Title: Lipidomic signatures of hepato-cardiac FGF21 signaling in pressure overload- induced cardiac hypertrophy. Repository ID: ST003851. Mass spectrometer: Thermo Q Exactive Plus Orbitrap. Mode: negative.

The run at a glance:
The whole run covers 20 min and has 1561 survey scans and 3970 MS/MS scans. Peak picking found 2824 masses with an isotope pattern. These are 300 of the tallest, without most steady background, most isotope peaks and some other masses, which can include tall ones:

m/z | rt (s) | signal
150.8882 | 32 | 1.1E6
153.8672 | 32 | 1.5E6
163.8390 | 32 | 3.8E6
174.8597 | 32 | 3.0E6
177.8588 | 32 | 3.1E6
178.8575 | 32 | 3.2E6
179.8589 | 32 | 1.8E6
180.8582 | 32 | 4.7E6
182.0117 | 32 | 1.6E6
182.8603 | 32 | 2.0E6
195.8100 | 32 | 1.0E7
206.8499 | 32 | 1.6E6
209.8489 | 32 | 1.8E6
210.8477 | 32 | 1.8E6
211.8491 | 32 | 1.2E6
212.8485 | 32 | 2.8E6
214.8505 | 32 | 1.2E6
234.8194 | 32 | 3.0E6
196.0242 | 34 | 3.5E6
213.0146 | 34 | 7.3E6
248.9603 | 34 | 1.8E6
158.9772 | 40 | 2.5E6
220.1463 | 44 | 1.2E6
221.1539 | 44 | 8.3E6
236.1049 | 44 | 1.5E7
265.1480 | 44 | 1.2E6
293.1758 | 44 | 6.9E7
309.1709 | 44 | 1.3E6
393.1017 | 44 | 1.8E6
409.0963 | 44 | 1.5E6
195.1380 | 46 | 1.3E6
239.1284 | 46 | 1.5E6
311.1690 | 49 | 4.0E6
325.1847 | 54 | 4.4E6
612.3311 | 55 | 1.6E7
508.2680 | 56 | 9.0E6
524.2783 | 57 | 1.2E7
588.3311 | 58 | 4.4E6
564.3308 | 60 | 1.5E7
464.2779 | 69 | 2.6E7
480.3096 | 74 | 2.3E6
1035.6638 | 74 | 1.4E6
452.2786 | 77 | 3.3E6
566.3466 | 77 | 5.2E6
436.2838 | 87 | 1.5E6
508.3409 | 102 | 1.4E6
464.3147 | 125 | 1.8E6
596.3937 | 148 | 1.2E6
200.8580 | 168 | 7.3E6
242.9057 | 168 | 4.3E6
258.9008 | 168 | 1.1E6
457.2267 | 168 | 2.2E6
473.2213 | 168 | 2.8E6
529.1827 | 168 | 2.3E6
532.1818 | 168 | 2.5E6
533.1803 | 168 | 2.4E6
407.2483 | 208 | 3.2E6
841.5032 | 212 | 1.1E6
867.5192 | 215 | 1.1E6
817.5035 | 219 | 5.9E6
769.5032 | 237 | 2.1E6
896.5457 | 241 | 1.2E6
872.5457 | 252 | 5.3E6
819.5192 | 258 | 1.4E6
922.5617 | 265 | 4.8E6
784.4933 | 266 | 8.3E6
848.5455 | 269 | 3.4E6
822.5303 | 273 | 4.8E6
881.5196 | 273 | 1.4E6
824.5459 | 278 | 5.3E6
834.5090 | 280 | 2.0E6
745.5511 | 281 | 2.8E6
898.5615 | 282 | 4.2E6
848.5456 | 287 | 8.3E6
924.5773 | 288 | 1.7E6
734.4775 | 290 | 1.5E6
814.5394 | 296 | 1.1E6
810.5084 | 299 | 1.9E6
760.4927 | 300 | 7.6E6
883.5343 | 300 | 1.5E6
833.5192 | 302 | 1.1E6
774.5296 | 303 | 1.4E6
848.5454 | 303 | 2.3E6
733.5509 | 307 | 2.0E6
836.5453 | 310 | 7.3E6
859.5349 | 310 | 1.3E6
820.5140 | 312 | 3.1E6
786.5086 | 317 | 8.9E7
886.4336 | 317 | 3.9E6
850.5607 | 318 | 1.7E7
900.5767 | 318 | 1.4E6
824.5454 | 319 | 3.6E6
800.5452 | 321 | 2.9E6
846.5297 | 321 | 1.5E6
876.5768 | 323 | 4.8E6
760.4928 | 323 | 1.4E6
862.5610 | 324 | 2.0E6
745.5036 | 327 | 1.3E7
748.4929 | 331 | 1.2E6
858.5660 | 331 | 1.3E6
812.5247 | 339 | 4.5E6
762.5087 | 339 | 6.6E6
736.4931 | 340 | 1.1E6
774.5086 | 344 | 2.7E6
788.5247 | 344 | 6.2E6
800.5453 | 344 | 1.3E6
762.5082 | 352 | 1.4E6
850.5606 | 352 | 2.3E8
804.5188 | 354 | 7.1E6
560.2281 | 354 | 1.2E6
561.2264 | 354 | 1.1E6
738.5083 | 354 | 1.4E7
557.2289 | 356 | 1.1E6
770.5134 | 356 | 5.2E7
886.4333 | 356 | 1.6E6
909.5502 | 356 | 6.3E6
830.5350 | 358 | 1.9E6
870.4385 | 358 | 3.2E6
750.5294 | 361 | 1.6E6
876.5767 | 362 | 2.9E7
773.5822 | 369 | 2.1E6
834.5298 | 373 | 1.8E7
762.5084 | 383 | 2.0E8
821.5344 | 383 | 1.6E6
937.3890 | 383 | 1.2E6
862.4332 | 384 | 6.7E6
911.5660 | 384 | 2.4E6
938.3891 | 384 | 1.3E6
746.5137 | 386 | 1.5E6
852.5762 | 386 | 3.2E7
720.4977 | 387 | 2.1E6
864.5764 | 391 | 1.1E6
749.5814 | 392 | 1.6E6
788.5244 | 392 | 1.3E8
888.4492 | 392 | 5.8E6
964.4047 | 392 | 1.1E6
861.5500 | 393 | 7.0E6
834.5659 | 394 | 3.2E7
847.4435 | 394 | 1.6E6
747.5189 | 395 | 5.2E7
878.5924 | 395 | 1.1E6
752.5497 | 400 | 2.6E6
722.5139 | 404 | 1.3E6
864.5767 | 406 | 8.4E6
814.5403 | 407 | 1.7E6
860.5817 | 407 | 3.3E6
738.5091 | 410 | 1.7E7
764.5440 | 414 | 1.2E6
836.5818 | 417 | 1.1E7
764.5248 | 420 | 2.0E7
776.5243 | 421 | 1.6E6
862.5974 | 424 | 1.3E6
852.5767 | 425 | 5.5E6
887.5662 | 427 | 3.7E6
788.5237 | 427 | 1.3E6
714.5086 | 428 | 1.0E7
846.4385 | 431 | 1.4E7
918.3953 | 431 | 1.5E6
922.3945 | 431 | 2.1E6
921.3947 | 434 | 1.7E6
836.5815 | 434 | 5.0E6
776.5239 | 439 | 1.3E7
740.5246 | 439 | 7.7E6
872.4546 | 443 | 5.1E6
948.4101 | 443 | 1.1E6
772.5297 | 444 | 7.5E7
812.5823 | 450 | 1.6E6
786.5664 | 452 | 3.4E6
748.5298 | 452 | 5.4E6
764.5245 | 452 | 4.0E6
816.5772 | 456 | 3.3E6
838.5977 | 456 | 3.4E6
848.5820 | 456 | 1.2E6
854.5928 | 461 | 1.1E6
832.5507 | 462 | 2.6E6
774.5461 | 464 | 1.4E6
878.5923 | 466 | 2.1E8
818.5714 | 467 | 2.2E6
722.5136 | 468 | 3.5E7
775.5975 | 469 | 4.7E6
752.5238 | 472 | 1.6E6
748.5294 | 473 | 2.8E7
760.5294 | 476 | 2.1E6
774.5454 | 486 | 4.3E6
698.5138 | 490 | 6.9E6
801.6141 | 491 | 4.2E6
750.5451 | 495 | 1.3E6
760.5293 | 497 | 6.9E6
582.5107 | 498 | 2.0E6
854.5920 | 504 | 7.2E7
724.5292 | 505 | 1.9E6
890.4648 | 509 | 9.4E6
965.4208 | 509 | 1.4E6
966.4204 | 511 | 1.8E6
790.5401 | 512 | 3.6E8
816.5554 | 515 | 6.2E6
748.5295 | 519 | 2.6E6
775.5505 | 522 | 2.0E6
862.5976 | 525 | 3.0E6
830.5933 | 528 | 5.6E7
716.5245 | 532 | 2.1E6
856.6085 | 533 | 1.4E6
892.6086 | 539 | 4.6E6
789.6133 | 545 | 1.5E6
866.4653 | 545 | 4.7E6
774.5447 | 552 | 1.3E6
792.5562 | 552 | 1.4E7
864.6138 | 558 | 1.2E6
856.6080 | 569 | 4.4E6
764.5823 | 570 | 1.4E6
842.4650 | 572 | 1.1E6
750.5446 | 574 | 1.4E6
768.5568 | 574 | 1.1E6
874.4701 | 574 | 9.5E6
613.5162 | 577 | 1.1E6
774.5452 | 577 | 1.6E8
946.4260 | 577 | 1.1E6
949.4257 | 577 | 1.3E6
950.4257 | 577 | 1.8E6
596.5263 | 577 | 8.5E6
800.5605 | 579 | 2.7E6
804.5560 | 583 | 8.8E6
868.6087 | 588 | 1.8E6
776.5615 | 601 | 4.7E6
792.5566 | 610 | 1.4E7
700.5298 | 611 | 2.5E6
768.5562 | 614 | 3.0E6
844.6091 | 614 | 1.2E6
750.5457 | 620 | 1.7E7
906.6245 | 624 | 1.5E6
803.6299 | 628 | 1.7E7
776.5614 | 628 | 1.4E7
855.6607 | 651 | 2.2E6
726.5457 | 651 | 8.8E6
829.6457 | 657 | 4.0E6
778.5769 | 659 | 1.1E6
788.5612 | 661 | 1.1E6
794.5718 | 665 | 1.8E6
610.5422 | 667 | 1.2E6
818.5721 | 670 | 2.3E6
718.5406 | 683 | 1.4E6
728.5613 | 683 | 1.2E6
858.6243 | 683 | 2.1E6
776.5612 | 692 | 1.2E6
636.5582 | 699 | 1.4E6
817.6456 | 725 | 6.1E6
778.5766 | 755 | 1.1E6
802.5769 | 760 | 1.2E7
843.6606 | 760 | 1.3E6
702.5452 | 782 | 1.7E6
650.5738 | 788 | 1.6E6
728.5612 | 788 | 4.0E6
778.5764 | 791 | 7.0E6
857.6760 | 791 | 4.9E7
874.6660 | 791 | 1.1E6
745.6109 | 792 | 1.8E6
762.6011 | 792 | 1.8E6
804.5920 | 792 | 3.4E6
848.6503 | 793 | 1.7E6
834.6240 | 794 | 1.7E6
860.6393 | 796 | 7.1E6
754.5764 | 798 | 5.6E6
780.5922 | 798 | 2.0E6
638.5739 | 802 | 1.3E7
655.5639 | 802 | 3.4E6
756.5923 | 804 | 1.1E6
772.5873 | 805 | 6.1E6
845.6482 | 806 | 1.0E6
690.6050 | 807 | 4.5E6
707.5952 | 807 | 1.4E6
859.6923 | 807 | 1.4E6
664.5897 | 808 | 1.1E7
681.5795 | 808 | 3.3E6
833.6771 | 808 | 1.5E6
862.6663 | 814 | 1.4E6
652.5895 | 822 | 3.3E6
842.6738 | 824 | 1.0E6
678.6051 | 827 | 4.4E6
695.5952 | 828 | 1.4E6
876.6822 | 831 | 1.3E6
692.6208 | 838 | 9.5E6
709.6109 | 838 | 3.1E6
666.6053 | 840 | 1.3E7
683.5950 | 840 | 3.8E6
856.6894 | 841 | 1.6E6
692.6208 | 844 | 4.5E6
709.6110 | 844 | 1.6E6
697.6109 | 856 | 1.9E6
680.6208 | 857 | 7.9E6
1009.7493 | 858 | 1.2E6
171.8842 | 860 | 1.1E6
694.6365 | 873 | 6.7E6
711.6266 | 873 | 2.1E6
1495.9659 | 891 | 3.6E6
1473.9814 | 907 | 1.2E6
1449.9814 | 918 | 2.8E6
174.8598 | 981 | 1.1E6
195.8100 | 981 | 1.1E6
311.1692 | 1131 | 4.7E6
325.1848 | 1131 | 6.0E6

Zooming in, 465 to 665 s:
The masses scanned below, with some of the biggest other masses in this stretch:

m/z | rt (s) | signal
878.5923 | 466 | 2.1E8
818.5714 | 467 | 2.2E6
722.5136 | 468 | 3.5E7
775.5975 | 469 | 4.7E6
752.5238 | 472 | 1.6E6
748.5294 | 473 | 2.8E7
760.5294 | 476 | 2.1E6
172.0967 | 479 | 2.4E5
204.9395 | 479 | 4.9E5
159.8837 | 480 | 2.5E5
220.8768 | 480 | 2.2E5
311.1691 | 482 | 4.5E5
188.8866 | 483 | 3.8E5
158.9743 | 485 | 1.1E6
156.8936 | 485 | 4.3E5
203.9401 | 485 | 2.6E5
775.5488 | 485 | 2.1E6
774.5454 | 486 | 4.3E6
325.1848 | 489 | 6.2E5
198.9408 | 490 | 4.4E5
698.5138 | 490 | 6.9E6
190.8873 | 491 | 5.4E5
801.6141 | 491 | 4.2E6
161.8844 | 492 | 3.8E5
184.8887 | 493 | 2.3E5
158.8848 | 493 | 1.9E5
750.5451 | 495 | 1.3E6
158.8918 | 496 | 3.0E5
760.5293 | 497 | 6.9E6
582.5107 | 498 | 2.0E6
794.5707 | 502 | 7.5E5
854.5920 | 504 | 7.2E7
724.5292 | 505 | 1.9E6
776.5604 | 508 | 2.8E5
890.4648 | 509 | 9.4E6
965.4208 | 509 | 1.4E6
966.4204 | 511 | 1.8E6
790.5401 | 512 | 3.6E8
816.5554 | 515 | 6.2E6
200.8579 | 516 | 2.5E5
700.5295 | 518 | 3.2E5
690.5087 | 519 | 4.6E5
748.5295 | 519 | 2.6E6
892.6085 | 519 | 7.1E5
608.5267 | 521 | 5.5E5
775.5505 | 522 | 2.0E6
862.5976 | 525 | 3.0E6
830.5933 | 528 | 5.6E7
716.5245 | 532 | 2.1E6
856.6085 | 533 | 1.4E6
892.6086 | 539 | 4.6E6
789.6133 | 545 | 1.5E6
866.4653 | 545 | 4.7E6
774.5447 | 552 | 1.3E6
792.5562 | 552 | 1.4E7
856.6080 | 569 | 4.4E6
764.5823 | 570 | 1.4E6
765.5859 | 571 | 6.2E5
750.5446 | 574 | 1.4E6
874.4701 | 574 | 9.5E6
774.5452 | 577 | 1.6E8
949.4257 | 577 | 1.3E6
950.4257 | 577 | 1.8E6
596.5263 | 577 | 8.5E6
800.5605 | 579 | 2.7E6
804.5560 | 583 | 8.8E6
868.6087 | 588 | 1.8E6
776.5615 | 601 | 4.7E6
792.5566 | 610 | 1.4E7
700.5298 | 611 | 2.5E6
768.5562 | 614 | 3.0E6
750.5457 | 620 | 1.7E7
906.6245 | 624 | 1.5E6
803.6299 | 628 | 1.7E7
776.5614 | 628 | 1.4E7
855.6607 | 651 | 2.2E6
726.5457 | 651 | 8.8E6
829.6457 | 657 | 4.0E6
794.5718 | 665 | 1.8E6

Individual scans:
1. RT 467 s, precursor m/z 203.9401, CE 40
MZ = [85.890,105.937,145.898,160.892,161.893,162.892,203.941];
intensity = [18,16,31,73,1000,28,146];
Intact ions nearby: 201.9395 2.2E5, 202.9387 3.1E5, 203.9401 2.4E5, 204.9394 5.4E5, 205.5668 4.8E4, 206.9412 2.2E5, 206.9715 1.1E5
Likely inorganic or metal-containing ion. Confidence 0.80.

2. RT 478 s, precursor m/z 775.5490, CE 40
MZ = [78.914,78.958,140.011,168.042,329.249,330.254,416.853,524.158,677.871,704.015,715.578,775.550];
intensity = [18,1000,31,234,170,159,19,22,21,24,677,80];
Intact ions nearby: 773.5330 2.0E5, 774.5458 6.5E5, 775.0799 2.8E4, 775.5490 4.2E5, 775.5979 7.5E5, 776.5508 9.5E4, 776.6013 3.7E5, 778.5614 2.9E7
The ion is C45H77NO7P-. What was isolated is the M+1 isotope of that ion. The spectrum may be mixed.

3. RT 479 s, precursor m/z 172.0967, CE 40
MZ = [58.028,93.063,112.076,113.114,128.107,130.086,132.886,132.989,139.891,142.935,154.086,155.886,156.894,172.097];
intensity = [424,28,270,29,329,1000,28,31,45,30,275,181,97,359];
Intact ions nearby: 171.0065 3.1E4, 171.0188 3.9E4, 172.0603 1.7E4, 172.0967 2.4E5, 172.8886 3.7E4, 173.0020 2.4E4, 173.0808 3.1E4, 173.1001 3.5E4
Tentative composition C8H14NO3-.

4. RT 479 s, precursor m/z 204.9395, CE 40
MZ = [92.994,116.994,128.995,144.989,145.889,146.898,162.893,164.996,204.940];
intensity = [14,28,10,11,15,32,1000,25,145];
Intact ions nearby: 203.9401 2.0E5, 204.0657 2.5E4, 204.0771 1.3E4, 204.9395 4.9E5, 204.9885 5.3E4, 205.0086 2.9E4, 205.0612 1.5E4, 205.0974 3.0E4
Likely inorganic or metal-containing ion. Confidence 0.80.

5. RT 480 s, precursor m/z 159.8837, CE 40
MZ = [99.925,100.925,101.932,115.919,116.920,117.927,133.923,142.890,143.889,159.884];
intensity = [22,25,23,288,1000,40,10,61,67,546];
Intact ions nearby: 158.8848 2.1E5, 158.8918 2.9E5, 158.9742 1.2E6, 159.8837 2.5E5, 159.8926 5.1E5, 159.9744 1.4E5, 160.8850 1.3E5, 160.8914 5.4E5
Likely inorganic or metal-containing ion. Confidence 0.80. The spectrum may be mixed.

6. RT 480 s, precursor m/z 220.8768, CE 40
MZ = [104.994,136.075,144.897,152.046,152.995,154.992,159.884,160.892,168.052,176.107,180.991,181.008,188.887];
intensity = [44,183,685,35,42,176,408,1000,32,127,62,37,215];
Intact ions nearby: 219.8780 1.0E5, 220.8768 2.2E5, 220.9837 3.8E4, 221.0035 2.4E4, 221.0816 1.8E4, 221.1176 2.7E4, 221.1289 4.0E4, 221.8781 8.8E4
Likely inorganic or metal-containing ion. Confidence 0.80.

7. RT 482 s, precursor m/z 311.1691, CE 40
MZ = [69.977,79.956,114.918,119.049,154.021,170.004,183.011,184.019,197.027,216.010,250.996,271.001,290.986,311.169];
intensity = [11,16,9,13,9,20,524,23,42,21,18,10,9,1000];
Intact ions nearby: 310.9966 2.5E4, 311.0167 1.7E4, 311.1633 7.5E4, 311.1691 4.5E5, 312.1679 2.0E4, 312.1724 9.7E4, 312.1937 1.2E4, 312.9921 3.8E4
Tentative composition C17H27O3S-. The call may need more than this one scan. Confidence 0.78.
Structure candidates for C17H28O3S [M-H]-, most likely first:
  4-undecan-3-ylbenzenesulfonic acid, CCCCCCCCC(CC)c1ccc(S(=O)(=O)O)cc1 9%
  4-undecan-6-ylbenzenesulfonic acid, CCCCCC(CCCCC)c1ccc(S(=O)(=O)O)cc1 8%
  C11-LAS, CCCCCCC(CCCC)c1ccc(S(=O)(=O)O)cc1 5%
  4-undecan-2-ylbenzenesulfonic acid, CCCCCCCCCC(C)c1ccc(S(=O)(=O)O)cc1 5%
  not listed 73%
Peak formulas, by exact mass:
  311.169 C17H27O3S- (precursor)
  197.027 C9H9O3S-
  183.011 C8H7O3S-

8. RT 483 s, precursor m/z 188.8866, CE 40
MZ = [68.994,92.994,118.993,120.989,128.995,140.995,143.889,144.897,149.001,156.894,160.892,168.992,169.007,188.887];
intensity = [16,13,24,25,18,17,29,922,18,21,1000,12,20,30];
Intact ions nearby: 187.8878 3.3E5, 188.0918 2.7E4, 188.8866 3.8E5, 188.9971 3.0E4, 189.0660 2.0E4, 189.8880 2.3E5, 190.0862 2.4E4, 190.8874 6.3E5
Likely inorganic or metal-containing ion. Confidence 0.80.

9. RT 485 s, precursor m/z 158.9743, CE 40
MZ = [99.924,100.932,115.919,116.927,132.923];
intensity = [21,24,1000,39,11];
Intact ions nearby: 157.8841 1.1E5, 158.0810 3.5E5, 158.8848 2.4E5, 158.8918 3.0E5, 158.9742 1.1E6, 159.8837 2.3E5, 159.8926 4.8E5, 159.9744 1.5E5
Likely inorganic or metal-containing ion. Confidence 0.80.

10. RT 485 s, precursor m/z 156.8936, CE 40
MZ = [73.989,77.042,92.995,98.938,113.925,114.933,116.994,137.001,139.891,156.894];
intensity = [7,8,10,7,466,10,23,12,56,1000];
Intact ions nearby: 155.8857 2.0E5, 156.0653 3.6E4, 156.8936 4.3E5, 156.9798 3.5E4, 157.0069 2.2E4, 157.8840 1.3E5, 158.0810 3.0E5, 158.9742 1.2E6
Likely inorganic or metal-containing ion. Confidence 0.80.

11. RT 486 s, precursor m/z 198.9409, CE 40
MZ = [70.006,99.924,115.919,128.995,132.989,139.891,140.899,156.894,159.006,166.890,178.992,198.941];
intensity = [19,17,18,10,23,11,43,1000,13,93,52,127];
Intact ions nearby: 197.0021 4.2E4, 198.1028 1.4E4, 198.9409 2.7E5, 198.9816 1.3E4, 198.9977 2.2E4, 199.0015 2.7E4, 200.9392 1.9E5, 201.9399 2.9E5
Likely inorganic or metal-containing ion. Confidence 0.80.

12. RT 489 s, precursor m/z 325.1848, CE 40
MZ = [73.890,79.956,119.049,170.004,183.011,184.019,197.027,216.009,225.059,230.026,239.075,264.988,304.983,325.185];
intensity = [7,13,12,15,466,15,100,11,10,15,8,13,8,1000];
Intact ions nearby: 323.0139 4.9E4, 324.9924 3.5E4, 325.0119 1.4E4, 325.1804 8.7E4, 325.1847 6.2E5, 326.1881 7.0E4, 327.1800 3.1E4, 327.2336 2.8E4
Tentatively 4-dodecan-6-ylbenzenesulfonic acid, CCCCCCC(CCCCC)c1ccc(S(=O)(=O)O)cc1 or a related isomer (C18H30O3S, [M-H]-). Confidence 0.52. Class: Benzene and substituted derivatives.
Peak formulas, by exact mass:
  325.185 C18H29O3S- (precursor)
  197.027 C9H9O3S-
  183.011 C8H7O3S-

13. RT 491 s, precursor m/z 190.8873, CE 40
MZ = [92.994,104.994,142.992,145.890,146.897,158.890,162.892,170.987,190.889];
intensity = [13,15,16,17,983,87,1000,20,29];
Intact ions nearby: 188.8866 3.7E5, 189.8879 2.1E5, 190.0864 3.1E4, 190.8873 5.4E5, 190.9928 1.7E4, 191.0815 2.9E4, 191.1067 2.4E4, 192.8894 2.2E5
Likely inorganic or metal-containing ion. Confidence 0.80.

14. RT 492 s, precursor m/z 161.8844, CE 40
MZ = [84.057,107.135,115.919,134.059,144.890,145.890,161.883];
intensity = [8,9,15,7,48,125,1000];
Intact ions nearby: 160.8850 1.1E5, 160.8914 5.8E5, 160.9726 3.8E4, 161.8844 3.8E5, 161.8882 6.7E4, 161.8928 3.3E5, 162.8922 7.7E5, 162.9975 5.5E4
Likely inorganic or metal-containing ion. Confidence 0.80. The spectrum may be mixed.

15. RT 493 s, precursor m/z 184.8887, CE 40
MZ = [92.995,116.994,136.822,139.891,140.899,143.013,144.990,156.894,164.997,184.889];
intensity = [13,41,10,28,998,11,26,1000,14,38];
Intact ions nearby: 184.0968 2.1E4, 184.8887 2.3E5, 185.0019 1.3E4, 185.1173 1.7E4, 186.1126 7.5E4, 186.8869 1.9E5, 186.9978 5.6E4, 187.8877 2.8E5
Likely inorganic or metal-containing ion. Confidence 0.80.

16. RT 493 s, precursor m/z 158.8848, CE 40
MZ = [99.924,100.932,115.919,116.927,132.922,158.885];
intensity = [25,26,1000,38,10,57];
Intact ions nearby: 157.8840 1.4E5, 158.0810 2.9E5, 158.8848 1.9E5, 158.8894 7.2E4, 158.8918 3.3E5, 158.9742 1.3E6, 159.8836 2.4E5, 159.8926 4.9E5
Likely inorganic or metal-containing ion. Confidence 0.80. The spectrum may be mixed.

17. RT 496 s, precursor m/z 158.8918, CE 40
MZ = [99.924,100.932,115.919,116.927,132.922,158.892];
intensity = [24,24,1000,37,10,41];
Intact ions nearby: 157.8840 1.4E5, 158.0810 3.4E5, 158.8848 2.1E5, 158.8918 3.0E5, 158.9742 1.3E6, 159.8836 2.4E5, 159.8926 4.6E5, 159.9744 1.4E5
Likely inorganic or metal-containing ion. Confidence 0.80. The spectrum may be mixed.

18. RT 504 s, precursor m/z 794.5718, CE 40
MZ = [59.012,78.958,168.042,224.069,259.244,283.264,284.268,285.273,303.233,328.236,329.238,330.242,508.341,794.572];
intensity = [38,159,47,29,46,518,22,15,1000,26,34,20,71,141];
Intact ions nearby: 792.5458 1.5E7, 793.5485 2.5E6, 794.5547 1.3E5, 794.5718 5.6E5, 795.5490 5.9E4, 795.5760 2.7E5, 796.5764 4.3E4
Likely formula C45H82NO8P ([M-H]-, ion C45H81NO8P-). Confidence 0.97. Class: Glycerophospholipids.
Peak formulas, by exact mass:
  794.572 C45H81NO8P- (precursor)
  508.341 C25H51NO7P-
  303.233 C20H31O2-
  283.264 C18H35O2-
  259.244 C19H31-
  168.042 C4H11NO4P-

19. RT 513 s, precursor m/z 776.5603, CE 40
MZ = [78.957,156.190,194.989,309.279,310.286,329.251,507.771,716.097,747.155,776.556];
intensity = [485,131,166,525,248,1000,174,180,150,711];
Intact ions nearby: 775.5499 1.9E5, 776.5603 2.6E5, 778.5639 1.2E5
Tentative composition C45H79NO7P-.

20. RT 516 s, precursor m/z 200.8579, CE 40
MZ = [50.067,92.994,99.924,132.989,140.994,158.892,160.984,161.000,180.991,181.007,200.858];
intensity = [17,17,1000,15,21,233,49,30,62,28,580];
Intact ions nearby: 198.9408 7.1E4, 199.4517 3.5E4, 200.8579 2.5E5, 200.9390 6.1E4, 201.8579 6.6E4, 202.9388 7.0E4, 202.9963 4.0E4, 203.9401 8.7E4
Likely inorganic or metal-containing ion. Confidence 0.80.

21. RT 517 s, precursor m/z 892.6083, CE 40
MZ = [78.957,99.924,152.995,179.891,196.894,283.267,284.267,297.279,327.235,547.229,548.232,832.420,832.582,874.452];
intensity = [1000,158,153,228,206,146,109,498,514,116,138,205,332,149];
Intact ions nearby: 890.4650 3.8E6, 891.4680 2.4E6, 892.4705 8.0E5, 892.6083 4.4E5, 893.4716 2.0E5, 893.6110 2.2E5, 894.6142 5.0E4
The ion is C50H87NO10P-. Much of the strong signal is not assigned to this ion. The spectrum may be mixed.

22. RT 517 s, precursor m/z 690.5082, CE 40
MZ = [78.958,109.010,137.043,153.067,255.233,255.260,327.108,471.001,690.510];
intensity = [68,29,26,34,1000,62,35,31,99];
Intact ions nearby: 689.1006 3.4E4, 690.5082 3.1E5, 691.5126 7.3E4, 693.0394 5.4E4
Likely formula C37H74NO8P ([M-H]-, ion C37H73NO8P-). Confidence 0.86. Class: Glycerophospholipids.
Peak formulas, by exact mass:
  690.510 C37H73NO8P- (precursor)
  255.233 C16H31O2-

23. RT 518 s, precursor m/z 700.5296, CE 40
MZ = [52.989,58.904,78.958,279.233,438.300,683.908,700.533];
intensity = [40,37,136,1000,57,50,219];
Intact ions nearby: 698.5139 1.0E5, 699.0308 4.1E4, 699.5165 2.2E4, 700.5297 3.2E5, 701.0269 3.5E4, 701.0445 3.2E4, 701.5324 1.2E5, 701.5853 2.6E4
A weak lead: PE O-34:2, C39H76NO7P, [M-H]-. Confidence 0.68.
Peak formulas, by exact mass:
  700.533 C39H75NO7P- (precursor)
  279.233 C18H31O2-

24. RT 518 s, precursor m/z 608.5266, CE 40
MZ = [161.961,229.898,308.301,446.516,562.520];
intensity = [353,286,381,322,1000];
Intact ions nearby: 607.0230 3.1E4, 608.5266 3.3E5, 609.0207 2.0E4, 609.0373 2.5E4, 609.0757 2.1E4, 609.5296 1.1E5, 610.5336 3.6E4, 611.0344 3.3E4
The ion is C37H70NO5-.

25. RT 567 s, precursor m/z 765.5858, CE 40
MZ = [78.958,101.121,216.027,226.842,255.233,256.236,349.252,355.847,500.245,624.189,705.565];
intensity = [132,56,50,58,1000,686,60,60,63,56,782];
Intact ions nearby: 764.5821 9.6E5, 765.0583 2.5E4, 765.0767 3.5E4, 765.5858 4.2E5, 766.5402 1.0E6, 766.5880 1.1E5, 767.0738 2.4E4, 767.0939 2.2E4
Probably PC O-32:0, C40H82NO7P, as [M+HCOO]-. What was isolated is the M+1 isotope of that ion. Confidence 0.82.

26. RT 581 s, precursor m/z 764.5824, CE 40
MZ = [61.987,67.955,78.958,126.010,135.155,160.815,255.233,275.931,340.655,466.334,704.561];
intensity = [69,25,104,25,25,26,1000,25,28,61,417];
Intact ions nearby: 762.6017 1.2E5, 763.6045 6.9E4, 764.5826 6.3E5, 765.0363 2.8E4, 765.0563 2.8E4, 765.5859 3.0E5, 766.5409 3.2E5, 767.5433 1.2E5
Probably PC O-32:0, C40H82NO7P, as [M+HCOO]-. A better scan would help confirm this. Confidence 0.79.
Peak formulas, by exact mass:
  704.561 C39H79NO7P-
  255.233 C16H31O2-

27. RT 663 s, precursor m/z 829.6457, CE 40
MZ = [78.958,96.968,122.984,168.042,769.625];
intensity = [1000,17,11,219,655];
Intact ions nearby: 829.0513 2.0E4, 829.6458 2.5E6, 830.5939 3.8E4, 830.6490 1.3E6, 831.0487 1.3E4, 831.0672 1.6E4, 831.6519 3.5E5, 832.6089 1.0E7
Fragments are those of a sphingomyelin. Mass fits SM 40:2;O2, C45H89N2O6P, as [M+HCOO]-.
Peak formulas, by exact mass:
  769.625 C44H86N2O6P-
  168.042 C4H11NO4P-

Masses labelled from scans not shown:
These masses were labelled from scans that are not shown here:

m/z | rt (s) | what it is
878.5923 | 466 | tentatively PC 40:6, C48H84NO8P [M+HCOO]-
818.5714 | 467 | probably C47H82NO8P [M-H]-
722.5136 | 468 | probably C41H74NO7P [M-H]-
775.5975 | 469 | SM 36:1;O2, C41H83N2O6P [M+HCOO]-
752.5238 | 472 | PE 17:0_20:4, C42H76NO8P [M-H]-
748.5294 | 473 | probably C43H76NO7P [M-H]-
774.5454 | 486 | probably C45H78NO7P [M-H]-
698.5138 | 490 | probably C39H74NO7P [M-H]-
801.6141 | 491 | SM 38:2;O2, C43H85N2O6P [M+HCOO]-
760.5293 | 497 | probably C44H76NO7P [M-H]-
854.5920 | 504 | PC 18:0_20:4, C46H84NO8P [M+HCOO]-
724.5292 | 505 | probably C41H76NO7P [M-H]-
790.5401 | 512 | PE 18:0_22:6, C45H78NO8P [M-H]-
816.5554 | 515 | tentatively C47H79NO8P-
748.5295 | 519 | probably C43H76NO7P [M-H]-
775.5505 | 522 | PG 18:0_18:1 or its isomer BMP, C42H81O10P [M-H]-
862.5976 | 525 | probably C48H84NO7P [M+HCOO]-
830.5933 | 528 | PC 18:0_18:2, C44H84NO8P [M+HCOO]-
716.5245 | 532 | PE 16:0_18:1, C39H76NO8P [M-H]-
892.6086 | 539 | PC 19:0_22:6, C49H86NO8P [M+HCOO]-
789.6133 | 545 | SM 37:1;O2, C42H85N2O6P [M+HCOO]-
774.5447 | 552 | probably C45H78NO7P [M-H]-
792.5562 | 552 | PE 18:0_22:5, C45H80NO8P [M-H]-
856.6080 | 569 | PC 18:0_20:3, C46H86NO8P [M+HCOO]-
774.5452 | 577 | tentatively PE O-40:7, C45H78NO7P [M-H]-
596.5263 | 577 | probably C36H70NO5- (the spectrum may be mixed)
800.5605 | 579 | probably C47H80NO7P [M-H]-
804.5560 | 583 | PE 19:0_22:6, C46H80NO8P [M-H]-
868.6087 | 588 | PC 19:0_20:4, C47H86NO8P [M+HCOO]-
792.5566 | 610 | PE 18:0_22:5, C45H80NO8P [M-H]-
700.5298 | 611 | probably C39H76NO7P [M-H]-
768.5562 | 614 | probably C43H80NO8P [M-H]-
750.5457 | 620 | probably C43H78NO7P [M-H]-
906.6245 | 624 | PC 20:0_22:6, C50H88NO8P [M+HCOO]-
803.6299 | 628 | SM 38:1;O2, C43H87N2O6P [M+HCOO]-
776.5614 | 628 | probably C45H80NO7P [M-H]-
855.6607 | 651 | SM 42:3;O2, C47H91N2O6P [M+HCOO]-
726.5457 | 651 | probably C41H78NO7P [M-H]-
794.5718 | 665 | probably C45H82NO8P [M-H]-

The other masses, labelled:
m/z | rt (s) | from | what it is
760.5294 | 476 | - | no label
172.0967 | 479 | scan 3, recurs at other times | tentatively C8H14NO3- (perhaps background, or a peak's tail)
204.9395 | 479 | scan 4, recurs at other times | probably an inorganic or metal-containing ion (perhaps background, or a peak's tail)
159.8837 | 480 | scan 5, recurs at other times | probably an inorganic or metal-containing ion (perhaps background, or a peak's tail)
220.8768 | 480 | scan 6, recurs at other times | probably an inorganic or metal-containing ion (perhaps background, or a peak's tail)
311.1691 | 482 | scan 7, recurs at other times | tentatively C17H27O3S- (perhaps background, or a peak's tail)
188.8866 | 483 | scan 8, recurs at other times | probably an inorganic or metal-containing ion (perhaps background, or a peak's tail)
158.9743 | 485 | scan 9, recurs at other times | probably an inorganic or metal-containing ion (perhaps background, or a peak's tail)
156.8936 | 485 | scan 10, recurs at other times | probably an inorganic or metal-containing ion (perhaps background, or a peak's tail)
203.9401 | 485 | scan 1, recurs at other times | probably an inorganic or metal-containing ion (perhaps background, or a peak's tail)
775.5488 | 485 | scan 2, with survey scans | probably an isotope peak of 774.5454
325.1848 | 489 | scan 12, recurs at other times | tentatively 4-dodecan-6-ylbenzenesulfonic acid or an isomer, C18H30O3S [M-H]-, usually a lab contaminant (perhaps background, or a peak's tail)
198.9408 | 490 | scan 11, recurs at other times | probably an inorganic or metal-containing ion (perhaps background, or a peak's tail)
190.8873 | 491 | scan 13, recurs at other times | probably an inorganic or metal-containing ion (perhaps background, or a peak's tail)
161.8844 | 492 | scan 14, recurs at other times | probably an inorganic or metal-containing ion (perhaps background, or a peak's tail)
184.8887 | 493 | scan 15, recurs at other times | probably an inorganic or metal-containing ion (perhaps background, or a peak's tail)
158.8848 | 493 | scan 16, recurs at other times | probably an inorganic or metal-containing ion (perhaps background, or a peak's tail)
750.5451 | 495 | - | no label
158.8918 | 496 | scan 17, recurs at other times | probably an inorganic or metal-containing ion (perhaps background, or a peak's tail)
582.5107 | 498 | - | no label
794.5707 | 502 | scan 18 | probably C45H82NO8P [M-H]-
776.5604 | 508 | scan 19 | tentatively C45H79NO7P-
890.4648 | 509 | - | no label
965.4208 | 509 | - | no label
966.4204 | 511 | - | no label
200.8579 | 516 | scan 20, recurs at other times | probably an inorganic or metal-containing ion (perhaps background, or a peak's tail)
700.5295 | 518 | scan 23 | tentatively PE O-34:2, C39H76NO7P [M-H]-
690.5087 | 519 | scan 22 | probably C37H74NO8P [M-H]-
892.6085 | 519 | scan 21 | probably C50H87NO10P- (the spectrum may be mixed)
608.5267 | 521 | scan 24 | probably C37H70NO5-
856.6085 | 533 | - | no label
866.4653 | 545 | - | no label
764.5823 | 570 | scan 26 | likely PC O-32:0, C40H82NO7P [M+HCOO]-
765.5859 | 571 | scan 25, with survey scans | probably an isotope peak of 764.5823
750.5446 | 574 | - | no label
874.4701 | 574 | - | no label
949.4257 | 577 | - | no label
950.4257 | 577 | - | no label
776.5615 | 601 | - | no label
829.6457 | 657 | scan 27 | SM 40:2;O2, C45H89N2O6P [M+HCOO]-